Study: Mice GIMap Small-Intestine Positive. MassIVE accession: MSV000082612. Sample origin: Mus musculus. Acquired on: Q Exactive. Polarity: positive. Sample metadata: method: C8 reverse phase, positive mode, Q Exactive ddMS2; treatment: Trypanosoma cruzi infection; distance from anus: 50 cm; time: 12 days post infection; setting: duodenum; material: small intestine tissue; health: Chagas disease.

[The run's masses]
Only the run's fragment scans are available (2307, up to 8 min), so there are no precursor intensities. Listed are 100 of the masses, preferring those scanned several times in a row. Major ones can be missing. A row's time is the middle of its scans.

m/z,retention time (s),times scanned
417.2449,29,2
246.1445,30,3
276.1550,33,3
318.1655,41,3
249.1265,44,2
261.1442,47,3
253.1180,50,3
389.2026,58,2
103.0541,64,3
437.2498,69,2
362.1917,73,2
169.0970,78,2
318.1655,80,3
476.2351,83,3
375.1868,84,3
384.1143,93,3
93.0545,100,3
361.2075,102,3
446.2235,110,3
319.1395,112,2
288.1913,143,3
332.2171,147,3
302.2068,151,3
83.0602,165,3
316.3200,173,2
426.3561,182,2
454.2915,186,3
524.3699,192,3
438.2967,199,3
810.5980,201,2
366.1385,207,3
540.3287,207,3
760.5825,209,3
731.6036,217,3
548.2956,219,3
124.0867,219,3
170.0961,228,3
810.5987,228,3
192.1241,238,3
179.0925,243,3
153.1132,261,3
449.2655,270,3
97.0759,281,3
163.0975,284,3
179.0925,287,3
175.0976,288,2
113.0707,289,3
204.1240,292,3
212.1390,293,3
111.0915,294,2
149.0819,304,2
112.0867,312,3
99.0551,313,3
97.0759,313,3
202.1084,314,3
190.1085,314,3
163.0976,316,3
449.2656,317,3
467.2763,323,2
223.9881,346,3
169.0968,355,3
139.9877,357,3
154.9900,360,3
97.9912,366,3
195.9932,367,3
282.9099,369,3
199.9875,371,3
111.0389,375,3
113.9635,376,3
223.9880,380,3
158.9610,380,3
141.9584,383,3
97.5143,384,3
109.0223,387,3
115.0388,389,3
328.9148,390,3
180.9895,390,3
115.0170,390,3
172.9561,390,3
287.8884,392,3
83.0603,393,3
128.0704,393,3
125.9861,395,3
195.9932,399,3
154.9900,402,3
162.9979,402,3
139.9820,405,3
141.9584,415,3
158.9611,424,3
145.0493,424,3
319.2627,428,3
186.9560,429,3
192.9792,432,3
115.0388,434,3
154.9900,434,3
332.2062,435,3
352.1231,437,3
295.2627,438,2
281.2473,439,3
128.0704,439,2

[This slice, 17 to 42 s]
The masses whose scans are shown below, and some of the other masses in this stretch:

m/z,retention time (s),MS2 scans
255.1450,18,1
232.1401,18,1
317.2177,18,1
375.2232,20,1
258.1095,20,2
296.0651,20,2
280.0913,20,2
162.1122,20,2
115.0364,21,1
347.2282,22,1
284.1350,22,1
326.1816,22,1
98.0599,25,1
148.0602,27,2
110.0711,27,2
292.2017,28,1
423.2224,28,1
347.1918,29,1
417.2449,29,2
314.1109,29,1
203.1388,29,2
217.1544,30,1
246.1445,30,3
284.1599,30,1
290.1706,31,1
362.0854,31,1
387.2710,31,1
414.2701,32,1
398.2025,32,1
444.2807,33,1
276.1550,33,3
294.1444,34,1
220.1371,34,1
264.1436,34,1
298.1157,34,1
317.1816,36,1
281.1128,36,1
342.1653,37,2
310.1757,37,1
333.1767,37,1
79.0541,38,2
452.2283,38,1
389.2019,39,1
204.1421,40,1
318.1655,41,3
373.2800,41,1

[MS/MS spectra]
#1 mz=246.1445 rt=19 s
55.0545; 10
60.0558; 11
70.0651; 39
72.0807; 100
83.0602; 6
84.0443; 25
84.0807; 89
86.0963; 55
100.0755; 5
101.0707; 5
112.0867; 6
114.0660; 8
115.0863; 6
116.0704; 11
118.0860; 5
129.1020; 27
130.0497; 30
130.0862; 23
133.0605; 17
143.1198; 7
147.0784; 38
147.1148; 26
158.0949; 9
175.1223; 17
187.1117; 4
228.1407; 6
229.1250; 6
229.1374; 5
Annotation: Ion C10H20N3O4+, likely [M+H]+ of C10H19N3O4; structure open. Estimated probability 0.97. Class: Carboxylic acids and derivatives.
Fragment ions: 147.0784 = C8H9N3+• | 133.0605 = C4H9N2O3+ | 130.0862 = C6H12NO2+ | 130.0497 = C5H8NO3+ | 129.1020 = C6H13N2O+ | 118.0860 = C5H12NO2+ | 116.0704 = C5H10NO2+ | 115.0863 = C5H11N2O+ | 114.0660 = C4H8N3O+ | 112.0867 = C5H10N3+ | 101.0707 = C4H9N2O+ | 100.0755 = C5H10NO+ | 86.0963 = C5H12N+ | 84.0807 = C5H10N+ | 84.0443 = C4H6NO+ | 83.0602 = C4H7N2+ | 72.0807 = C4H10N+ | 70.0651 = C4H8N+ | 55.0545 = C4H7+

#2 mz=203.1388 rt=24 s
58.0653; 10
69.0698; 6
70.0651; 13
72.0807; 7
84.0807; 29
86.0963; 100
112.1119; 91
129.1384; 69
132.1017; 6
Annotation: Ion C9H19N2O3+, likely [M+H]+ of C9H18N2O3; structure open. Estimated probability 0.97. Class: Carboxylic acids and derivatives.
Structure candidates for C9H18N2O3 [M+H]+, most likely first: 0.13 Ala-Leu, CC(C)CC(NC(=O)C(C)N)C(=O)O | 0.13 Ala-Ile, CCC(C)C(NC(=O)C(C)N)C(=O)O | 0.74 other
Fragment ions: 132.1017 = C6H14NO2+ loss of C3H5NO | 129.1384 = C7H17N2+ loss of C2H2O3 | 112.1119 = C7H14N+ loss of C2H5NO3 | 86.0963 = C5H12N+ | 84.0807 = C5H10N+ | 72.0807 = C4H10N+ | 70.0651 = C4H8N+ | 69.0698 = C5H9+ | 58.0653 = C3H8N+

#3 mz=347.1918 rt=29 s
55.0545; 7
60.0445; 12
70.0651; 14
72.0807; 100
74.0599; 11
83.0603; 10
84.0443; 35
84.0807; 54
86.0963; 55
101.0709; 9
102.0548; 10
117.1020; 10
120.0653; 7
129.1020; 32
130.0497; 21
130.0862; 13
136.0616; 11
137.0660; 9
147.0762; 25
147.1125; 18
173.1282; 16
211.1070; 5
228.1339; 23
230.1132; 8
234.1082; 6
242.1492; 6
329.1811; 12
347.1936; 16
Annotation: Ion C14H27N4O6+, likely [M+H]+ of C14H26N4O6; structure open. Estimated probability 0.95. Class: Polypeptides.
Fragment ions: 347.1936 = precursor | 329.1811 = C14H25N4O5+ loss of H2O | 242.1492 = C11H20N3O3+ | 234.1082 = C8H16N3O5+ | 230.1132 = C9H16N3O4+ | 228.1339 = C10H18N3O3+ | 211.1070 = C10H15N2O3+ | 173.1282 = C8H17N2O2+ | 147.1125 = C6H15N2O2+ | 147.0762 = C5H11N2O3+ | 130.0862 = C6H12NO2+ | 130.0497 = C5H8NO3+ | 129.1020 = C6H13N2O+ | 120.0653 = C4H10NO3+ | 117.1020 = C5H13N2O+ | 102.0548 = C4H8NO2+ | 101.0709 = C4H9N2O+ | 86.0963 = C5H12N+ | 84.0807 = C5H10N+ | 84.0443 = C4H6NO+ | 83.0603 = C4H7N2+ | 74.0599 = C3H8NO+ | 72.0807 = C4H10N+ | 70.0651 = C4H8N+ | 60.0445 = C2H6NO+ | 55.0545 = C4H7+

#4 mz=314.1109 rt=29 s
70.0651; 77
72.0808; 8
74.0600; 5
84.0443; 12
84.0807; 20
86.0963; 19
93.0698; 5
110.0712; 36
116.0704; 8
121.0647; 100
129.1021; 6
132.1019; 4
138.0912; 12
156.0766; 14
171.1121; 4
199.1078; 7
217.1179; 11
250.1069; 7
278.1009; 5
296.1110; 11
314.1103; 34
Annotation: Tentative composition C11H21KN3O5+. Another ion of the same compound would help confirm this. Estimated probability 0.66.
Fragment ions: 314.1103 = precursor | 217.1179 = C9H17N2O4+ loss of C2H4KNO | 199.1078 = C9H15N2O3+ | 171.1121 = C8H15N2O2+ | 156.0766 = C6H10N3O2+ | 138.0912 = C8H12NO+ | 132.1019 = C6H14NO2+ | 129.1021 = C6H13N2O+ | 121.0647 = C8H9O+ | 116.0704 = C5H10NO2+ | 110.0712 = C5H8N3+ | 93.0698 = C7H9+ | 86.0963 = C5H12N+ | 84.0807 = C5H10N+ | 84.0443 = C4H6NO+ | 74.0600 = C3H8NO+ | 72.0808 = C4H10N+ | 70.0651 = C4H8N+

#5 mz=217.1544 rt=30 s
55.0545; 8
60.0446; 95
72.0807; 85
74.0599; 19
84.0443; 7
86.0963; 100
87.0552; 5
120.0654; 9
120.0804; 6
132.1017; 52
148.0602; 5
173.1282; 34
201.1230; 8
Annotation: Ion C10H21N2O3+, likely [M+H]+ of C10H20N2O3; structure open. Estimated probability 0.99. Class: Carboxylic acids and derivatives.
Fragment ions: 201.1230 = C9H17N2O3+ loss of CH4 | 173.1282 = C8H17N2O2+ loss of C2H4O | 132.1017 = C6H14NO2+ loss of C4H7NO | 120.0804 = C8H10N+ | 120.0654 = C4H10NO3+ loss of C6H11N | 87.0552 = C3H7N2O+ | 86.0963 = C5H12N+ | 84.0443 = C4H6NO+ | 74.0599 = C3H8NO+ | 72.0807 = C4H10N+ | 60.0446 = C2H6NO+ | 55.0545 = C4H7+

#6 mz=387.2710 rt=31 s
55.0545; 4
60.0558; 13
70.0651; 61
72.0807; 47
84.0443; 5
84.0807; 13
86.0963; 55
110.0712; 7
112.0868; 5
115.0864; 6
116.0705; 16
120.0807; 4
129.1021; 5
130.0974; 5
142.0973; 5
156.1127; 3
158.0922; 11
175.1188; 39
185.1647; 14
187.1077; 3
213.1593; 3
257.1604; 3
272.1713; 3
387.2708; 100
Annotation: Tentatively VIR, CCC(C)C(NC(=O)C(N)C(C)C)C(=O)NC(CCCN=C(N)N)C(=O)O or a related isomer (C17H34N6O4, [M+H]+). Estimated probability 0.52. Class: Polypeptides.
Structure candidates for C17H34N6O4 [M+H]+, most likely first: 0.18 VIR, CCC(C)C(NC(=O)C(N)C(C)C)C(=O)NC(CCCN=C(N)N)C(=O)O | 0.10 valylleucylarginine, CC(C)CC(NC(=O)C(N)C(C)C)C(=O)NC(CCCN=C(N)N)C(=O)O | 0.72 other
Fragment ions: 387.2708 = precursor | 272.1713 = C11H22N5O3+ | 257.1604 = C11H21N4O3+ | 213.1593 = C11H21N2O2+ | 187.1077 = C8H15N2O3+ | 185.1647 = C10H21N2O+ | 175.1188 = C6H15N4O2+ | 158.0922 = C6H12N3O2+ | 156.1127 = C7H14N3O+ | 142.0973 = C6H12N3O+ | 130.0974 = C5H12N3O+ | 129.1021 = C6H13N2O+ | 120.0807 = C8H10N+ | 116.0705 = C5H10NO2+ | 115.0864 = C5H11N2O+ | 112.0868 = C5H10N3+ | 110.0712 = C5H8N3+ | 86.0963 = C5H12N+ | 84.0807 = C5H10N+ | 84.0443 = C4H6NO+ | 72.0807 = C4H10N+ | 70.0651 = C4H8N+ | 55.0545 = C4H7+

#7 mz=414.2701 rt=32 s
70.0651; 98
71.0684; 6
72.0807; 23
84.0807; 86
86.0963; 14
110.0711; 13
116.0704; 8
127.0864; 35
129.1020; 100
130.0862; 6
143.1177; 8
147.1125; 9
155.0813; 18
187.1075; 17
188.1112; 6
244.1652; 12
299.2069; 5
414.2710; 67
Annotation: Ion C19H36N5O5+, likely [M+H]+ of C19H35N5O5; structure open. Estimated probability 0.98. Class: Polypeptides.
Structure candidates for C19H35N5O5 [M+H]+, most likely first: 0.13 CC(C)CC(N)C(=O)NCC(=O)N1CCCC1C(=O)NC(CCCCN)C(=O)O (in silico) | 0.06 CCC(C)C(N)C(=O)NCC(=O)N1CCCC1C(=O)NC(CCCCN)C(=O)O (in silico) | 0.81 other
Fragment ions: 414.2710 = precursor | 299.2069 = C14H27N4O3+ | 244.1652 = C11H22N3O3+ | 187.1075 = C8H15N2O3+ | 155.0813 = C7H11N2O2+ | 147.1125 = C6H15N2O2+ | 143.1177 = C7H15N2O+ | 130.0862 = C6H12NO2+ | 129.1020 = C6H13N2O+ | 127.0864 = C6H11N2O+ | 116.0704 = C5H10NO2+ | 110.0711 = C5H8N3+ | 86.0963 = C5H12N+ | 84.0807 = C5H10N+ | 72.0807 = C4H10N+ | 70.0651 = C4H8N+

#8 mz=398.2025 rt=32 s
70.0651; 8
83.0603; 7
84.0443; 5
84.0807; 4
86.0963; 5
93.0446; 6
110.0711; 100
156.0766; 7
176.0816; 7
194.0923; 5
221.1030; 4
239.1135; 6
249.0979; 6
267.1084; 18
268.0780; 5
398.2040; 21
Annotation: Tentatively CC(C)CC(NC(=O)C(CCC(=O)O)NC(=O)C(N)Cc1cnc[nH]1)C(=O)O or a related isomer (C17H27N5O6, [M+H]+). Estimated probability 0.52. Class: Polypeptides.
Fragment ions: 398.2040 = precursor | 267.1084 = C11H15N4O4+ | 249.0979 = C11H13N4O3+ | 239.1135 = C10H15N4O3+ | 221.1030 = C10H13N4O2+ | 194.0923 = C9H12N3O2+ | 176.0816 = C9H10N3O+ | 156.0766 = C6H10N3O2+ | 110.0711 = C5H8N3+ | 93.0446 = C5H5N2+ | 86.0963 = C5H12N+ | 84.0807 = C5H10N+ | 84.0443 = C4H6NO+ | 83.0603 = C4H7N2+ | 70.0651 = C4H8N+

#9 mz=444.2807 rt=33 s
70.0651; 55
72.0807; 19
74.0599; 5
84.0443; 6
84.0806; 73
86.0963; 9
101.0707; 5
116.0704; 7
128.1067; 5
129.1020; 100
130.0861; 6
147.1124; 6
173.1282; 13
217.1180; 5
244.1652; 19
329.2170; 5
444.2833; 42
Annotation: Ion C20H38N5O6+, likely [M+H]+ of C20H37N5O6; structure open. Estimated probability 0.96.
Fragment ions: 444.2833 = precursor | 329.2170 = C15H29N4O4+ | 244.1652 = C11H22N3O3+ | 217.1180 = C9H17N2O4+ | 173.1282 = C8H17N2O2+ | 147.1124 = C6H15N2O2+ | 130.0861 = C6H12NO2+ | 129.1020 = C6H13N2O+ | 128.1067 = C7H14NO+ | 116.0704 = C5H10NO2+ | 101.0707 = C4H9N2O+ | 86.0963 = C5H12N+ | 84.0806 = C5H10N+ | 84.0443 = C4H6NO+ | 74.0599 = C3H8NO+ | 72.0807 = C4H10N+ | 70.0651 = C4H8N+

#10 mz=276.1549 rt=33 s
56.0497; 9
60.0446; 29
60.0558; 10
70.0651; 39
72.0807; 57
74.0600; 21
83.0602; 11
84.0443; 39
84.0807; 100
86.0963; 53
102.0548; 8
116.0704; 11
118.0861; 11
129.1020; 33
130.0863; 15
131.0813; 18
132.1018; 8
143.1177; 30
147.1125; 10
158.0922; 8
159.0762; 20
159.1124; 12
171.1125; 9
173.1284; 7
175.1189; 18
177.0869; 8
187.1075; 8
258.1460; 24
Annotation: Ion C11H22N3O5+, likely [M+H]+ of C11H21N3O5; structure open. Estimated probability 0.99. Class: Carboxylic acids and derivatives.
Fragment ions: 187.1075 = C8H15N2O3+ loss of C3H7NO2 | 177.0869 = C6H13N2O4+ loss of C5H9NO | 173.1284 = C8H17N2O2+ | 171.1125 = C8H15N2O2+ | 159.1124 = C7H15N2O2+ | 159.0762 = C6H11N2O3+ | 158.0922 = C6H12N3O2+ | 147.1125 = C6H15N2O2+ | 143.1177 = C7H15N2O+ | 132.1018 = C6H14NO2+ | 131.0813 = C5H11N2O2+ | 130.0863 = C6H12NO2+ | 129.1020 = C6H13N2O+ | 118.0861 = C5H12NO2+ | 116.0704 = C5H10NO2+ | 102.0548 = C4H8NO2+ | 86.0963 = C5H12N+ | 84.0807 = C5H10N+ | 84.0443 = C4H6NO+ | 83.0602 = C4H7N2+ | 74.0600 = C3H8NO+ | 72.0807 = C4H10N+ | 70.0651 = C4H8N+ | 60.0446 = C2H6NO+ | 56.0497 = C3H6N+

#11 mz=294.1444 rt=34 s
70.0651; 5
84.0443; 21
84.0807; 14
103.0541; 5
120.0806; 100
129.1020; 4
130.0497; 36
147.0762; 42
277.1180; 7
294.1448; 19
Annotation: Neutral formula C14H19N3O4 ([M+H]+); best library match Phe-Gln, SMILES NC(=O)CCC(NC(=O)C(N)Cc1ccccc1)C(=O)O. Class: Carboxylic acids and derivatives.
Fragment ions: 294.1448 = precursor | 277.1180 = C14H17N2O4+ loss of NH3 | 147.0762 = C5H11N2O3+ from *NC(CCC(N)=O)C(=O)O | 130.0497 = C5H8NO3+ from *C(CCC(N)=O)C(=O)O | 129.1020 = C6H13N2O+ | 120.0806 = C8H10N+ phenylalanine immonium | 84.0807 = C5H10N+ | 84.0443 = C4H6NO+

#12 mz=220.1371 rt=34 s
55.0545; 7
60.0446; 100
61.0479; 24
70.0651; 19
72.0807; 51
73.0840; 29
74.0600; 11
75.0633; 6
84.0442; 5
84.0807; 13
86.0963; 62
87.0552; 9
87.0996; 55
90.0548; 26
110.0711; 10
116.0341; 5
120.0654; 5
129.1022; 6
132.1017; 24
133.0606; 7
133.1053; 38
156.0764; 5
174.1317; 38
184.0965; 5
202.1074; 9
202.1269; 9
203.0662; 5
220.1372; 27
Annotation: Tentatively Leu-Ser, CC(C)CC(N)C(=O)NC(CO)C(=O)O or a related isomer (C9H18N2O4, [M+H]+). Estimated probability 0.51. Class: Carboxylic acids and derivatives. What was isolated is the M+1 isotope of that ion.

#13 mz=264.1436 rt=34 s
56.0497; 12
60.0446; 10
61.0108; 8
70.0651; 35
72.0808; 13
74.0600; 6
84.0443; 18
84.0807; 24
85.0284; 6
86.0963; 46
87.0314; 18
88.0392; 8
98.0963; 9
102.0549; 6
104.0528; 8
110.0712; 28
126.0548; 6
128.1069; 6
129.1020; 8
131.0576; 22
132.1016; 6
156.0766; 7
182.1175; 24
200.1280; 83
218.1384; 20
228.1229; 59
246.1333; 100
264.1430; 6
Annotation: Ion C11H22NO6+, likely [M+H]+ of C11H21NO6; structure open. Estimated probability 0.98.
Structure candidates for C11H21NO6 [M+H]+, most likely first: 0.42 CC(C)CC(NCC(=O)C(O)C(O)CO)C(=O)O | 0.06 CC(C)CC(NCC1(O)OCC(O)C1O)C(=O)O (in silico) | 0.04 CCC(C)C(NCC(=O)C(O)C(O)CO)C(=O)O | 0.48 other
Fragment ions: 264.1430 = precursor | 246.1333 = C11H20NO5+ loss of H2O | 228.1229 = C11H18NO4+ loss of 2 H2O | 218.1384 = C10H20NO4+ loss of CH2O2 | 200.1280 = C10H18NO3+ loss of CH2O2 + H2O | 182.1175 = C10H16NO2+ | 132.1016 = C6H14NO2+ | 128.1069 = C7H14NO+ | 126.0548 = C6H8NO2+ | 102.0549 = C4H8NO2+ | 98.0963 = C6H12N+ | 88.0392 = C3H6NO2+ | 86.0963 = C5H12N+ | 85.0284 = C4H5O2+ | 84.0807 = C5H10N+ | 84.0443 = C4H6NO+ | 74.0600 = C3H8NO+ | 72.0808 = C4H10N+ | 70.0651 = C4H8N+ | 60.0446 = C2H6NO+ | 56.0497 = C3H6N+

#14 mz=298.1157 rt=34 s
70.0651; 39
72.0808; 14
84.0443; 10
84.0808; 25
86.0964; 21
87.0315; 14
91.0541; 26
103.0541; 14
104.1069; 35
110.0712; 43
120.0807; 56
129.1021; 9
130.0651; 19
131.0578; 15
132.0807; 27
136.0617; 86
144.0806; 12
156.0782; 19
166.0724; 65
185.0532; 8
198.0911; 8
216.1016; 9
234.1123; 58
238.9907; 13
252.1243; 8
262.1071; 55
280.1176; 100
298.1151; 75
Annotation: Tentative composition C11H21KN3O4+. Another ion of the same compound would help confirm this. Estimated probability 0.66.
Fragment ions: 298.1151 = precursor | 156.0782 = C6H15KNO+ | 144.0806 = C10H10N+ | 132.0807 = C9H10N+ | 130.0651 = C9H8N+ | 129.1021 = C6H13N2O+ | 120.0807 = C8H10N+ | 110.0712 = C5H8N3+ | 104.1069 = C5H14NO+ | 103.0541 = C8H7+ | 91.0541 = C7H7+ | 86.0964 = C5H12N+ | 84.0808 = C5H10N+ | 84.0443 = C4H6NO+ | 72.0808 = C4H10N+ | 70.0651 = C4H8N+

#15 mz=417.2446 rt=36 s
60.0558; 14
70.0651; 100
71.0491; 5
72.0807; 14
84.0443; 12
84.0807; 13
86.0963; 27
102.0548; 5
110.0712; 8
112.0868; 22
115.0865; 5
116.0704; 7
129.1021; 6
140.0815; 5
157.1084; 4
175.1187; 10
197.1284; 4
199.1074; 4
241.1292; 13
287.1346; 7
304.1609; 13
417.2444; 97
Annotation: Tentatively Arg-Glu-Ile, CCC(C)C(NC(=O)C(CCC(=O)O)NC(=O)C(N)CCCN=C(N)N)C(=O)O or a related isomer (C17H32N6O6, [M+H]+). Estimated probability 0.52. Class: Polypeptides.
Structure candidates for C17H32N6O6 [M+H]+, most likely first: 0.18 Arg-Glu-Ile, CCC(C)C(NC(=O)C(CCC(=O)O)NC(=O)C(N)CCCN=C(N)N)C(=O)O | 0.11 Arg-Glu-Leu, CC(C)CC(NC(=O)C(CCC(=O)O)NC(=O)C(N)CCCN=C(N)N)C(=O)O | 0.71 other
Fragment ions: 417.2444 = precursor | 304.1609 = C11H22N5O5+ | 287.1346 = C11H19N4O5+ | 241.1292 = C10H17N4O3+ | 199.1074 = C9H15N2O3+ | 197.1284 = C10H17N2O2+ | 175.1187 = C6H15N4O2+ | 157.1084 = C6H13N4O+ | 140.0815 = C6H10N3O+ | 129.1021 = C6H13N2O+ | 116.0704 = C5H10NO2+ | 115.0865 = C5H11N2O+ | 112.0868 = C5H10N3+ | 110.0712 = C5H8N3+ | 102.0548 = C4H8NO2+ | 86.0963 = C5H12N+ | 84.0807 = C5H10N+ | 84.0443 = C4H6NO+ | 72.0807 = C4H10N+ | 71.0491 = C4H7O+ | 70.0651 = C4H8N+

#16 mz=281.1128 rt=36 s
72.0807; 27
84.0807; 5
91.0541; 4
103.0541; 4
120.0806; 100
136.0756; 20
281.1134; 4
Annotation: [M+H]+ of C13H16N2O5; probably H-phe-asp-oh, NC(Cc1ccccc1)C(=O)NC(CC(=O)O)C(=O)O or a near isomer. Estimated probability 0.77. Class: Carboxylic acids and derivatives.
Fragment ions: 281.1134 = precursor | 136.0756 = C8H10NO+ | 120.0806 = C8H10N+ | 103.0541 = C8H7+ | 91.0541 = C7H7+ | 84.0807 = C5H10N+ | 72.0807 = C4H10N+

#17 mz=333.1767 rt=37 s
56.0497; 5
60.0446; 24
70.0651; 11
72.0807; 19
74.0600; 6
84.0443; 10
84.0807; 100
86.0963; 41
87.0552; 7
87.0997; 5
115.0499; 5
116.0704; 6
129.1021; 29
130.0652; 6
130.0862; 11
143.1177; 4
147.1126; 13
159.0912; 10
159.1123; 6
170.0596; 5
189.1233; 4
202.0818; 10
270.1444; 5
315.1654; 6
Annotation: Ion C13H25N4O6+, likely [M+H]+ of C13H24N4O6; structure open. Estimated probability 0.98.
Fragment ions: 315.1654 = C13H23N4O5+ loss of H2O | 270.1444 = C12H20N3O4+ loss of CH5NO2 | 202.0818 = C7H12N3O4+ | 189.1233 = C8H17N2O3+ | 170.0596 = C11H8NO+ | 159.1123 = C7H15N2O2+ | 159.0912 = C10H11N2+ | 147.1126 = C6H15N2O2+ | 143.1177 = C7H15N2O+ | 130.0862 = C6H12NO2+ | 130.0652 = C9H8N+ | 129.1021 = C6H13N2O+ | 116.0704 = C5H10NO2+ | 115.0499 = C4H7N2O2+ | 87.0552 = C3H7N2O+ | 86.0963 = C5H12N+ | 84.0807 = C5H10N+ | 84.0443 = C4H6NO+ | 74.0600 = C3H8NO+ | 72.0807 = C4H10N+ | 70.0651 = C4H8N+ | 60.0446 = C2H6NO+ | 56.0497 = C3H6N+

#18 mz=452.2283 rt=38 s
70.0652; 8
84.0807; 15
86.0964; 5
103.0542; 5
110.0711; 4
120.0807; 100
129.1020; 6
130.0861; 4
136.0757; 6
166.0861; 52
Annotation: Tentative composition C24H30N5O4+. This spectrum alone may not be enough to confirm it. Estimated probability 0.53.
Structure candidates for C24H29N5O4 [M+H]+, most likely first: 0.17 Valeryl-4-hydroxyvalsartan, CC(O)CCC(=O)N(Cc1ccc(-c2ccccc2-c2nn[nH]n2)cc1)C(C(=O)O)C(C)C | 0.04 CCCCC(=O)N(Cc1ccc(-c2ccccc2-c2nn[nH]n2)cc1)C(C(=O)O)C(C)CO | 0.79 other
Fragment ions: 166.0861 = C9H12NO2+ | 136.0757 = C8H10NO+ | 130.0861 = C6H12NO2+ | 129.1020 = C6H13N2O+ | 120.0807 = C8H10N+ | 110.0711 = C5H8N3+ | 103.0542 = C8H7+ | 86.0964 = C5H12N+ | 84.0807 = C5H10N+ | 70.0652 = C4H8N+

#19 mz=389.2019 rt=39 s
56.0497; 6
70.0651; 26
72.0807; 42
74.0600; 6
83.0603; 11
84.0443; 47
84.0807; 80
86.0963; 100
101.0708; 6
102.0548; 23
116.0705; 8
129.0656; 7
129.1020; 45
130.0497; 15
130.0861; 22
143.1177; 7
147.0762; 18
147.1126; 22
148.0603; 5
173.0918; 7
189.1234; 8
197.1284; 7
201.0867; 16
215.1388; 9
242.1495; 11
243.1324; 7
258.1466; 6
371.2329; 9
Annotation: By mass alone: 173.0918 C7H13N2O3+, 148.0603 C5H10NO4+, 147.1126 C6H15N2O2+, 147.0762 C5H11N2O3+, 143.1177 C7H15N2O+, 130.0861 C6H12NO2+, 130.0497 C5H8NO3+, 129.1020 C6H13N2O+, 129.0656 C5H9N2O2+, 116.0705 C5H10NO2+, 102.0548 C4H8NO2+, 101.0708 C4H9N2O+, 86.0963 C5H12N+, 84.0807 C5H10N+, 84.0443 C4H6NO+, 83.0603 C4H7N2+, 74.0600 C3H8NO+, 72.0807 C4H10N+, 70.0651 C4H8N+, 56.0497 C3H6N+. Possible markers: 86.0963 (leucine or isoleucine immonium), 84.0807 (lysine or pipecolate immonium), 84.0443 (glutamate or glutamine fragment). Tentative formulas, best first: C16H29N4O7+, score 0.30.

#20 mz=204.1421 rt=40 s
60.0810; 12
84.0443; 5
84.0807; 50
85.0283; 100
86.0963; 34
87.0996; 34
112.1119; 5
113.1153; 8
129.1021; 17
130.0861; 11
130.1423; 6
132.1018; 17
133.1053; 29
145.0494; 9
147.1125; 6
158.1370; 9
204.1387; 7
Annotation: Ion C9H19N2O3+, likely [M+H]+ of C9H18N2O3; structure open. Estimated probability 0.93. Class: Carboxylic acids and derivatives. What was isolated is the M+1 isotope of that ion.

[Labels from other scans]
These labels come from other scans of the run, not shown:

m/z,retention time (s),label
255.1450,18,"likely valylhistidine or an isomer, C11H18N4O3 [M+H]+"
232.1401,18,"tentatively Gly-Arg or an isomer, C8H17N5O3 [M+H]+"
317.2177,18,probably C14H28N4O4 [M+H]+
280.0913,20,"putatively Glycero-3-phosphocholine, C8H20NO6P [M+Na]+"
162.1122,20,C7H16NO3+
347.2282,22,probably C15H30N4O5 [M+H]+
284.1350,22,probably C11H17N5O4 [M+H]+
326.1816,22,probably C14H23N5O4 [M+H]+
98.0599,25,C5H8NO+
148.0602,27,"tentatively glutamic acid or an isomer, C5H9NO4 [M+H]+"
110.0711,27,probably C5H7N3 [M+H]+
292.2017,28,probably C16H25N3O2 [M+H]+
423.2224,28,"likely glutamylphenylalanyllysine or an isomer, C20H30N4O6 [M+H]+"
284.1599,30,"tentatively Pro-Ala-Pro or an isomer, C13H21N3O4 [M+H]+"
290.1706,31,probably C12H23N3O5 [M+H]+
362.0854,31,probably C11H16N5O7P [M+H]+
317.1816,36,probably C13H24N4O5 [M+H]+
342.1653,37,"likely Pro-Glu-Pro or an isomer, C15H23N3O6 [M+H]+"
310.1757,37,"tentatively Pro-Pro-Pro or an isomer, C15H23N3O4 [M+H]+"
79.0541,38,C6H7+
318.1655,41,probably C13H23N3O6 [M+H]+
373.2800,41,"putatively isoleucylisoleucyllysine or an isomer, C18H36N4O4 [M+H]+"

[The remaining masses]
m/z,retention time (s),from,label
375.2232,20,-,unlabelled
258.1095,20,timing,probably [M+H]+ of the molecule that gives 280.0913 (putatively Glycero-3-phosphocholine)
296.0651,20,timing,probably [M+K]+ of the molecule that gives 280.0913 (putatively Glycero-3-phosphocholine)
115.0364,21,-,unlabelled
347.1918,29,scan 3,probably C14H26N4O6 [M+H]+
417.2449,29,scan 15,"tentatively Arg-Glu-Ile or an isomer, C17H32N6O6 [M+H]+"
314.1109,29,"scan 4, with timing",probably [M+K]+ of the molecule that gives 276.1550 (C11H21N3O5)
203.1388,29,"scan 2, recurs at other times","probably C9H18N2O3 [M+H]+ (perhaps background, or a peak's tail)"
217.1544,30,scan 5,probably C10H20N2O3 [M+H]+
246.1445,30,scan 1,probably C10H19N3O4 [M+H]+
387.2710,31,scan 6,"tentatively VIR or an isomer, C17H34N6O4 [M+H]+"
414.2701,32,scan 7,probably C19H35N5O5 [M+H]+
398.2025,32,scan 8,"tentatively CC(C)CC(NC(=O)C(CCC(=O)O)NC(=O)C(N)Cc1cnc[nH]1)C(=O)O or an isomer, C17H27N5O6 [M+H]+"
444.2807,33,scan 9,probably C20H37N5O6 [M+H]+
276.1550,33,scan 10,probably C11H21N3O5 [M+H]+
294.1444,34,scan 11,"putatively Phe-Gln, C14H19N3O4 [M+H]+"
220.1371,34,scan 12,perhaps an isotope peak of C9H19N2O4+
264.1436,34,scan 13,probably C11H21NO6 [M+H]+
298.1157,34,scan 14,tentatively C11H21KN3O4+
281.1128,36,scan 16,"likely H-phe-asp-oh or an isomer, C13H16N2O5 [M+H]+"
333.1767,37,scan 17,probably C13H24N4O6 [M+H]+
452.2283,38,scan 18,tentatively C24H30N5O4+
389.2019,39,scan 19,unlabelled
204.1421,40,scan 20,perhaps an isotope peak of C9H19N2O3+

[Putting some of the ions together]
- At 20 s, 3 masses probably come from one molecule, putatively Glycero-3-phosphocholine (C8H20NO6P): 280.0913 [M+Na]+, 258.1095 [M+H]+ and 296.0651 [M+K]+.
- At 33 s, 2 masses probably come from one molecule, C11H21N3O5: 276.1550 [M+H]+ and 314.1109 [M+K]+.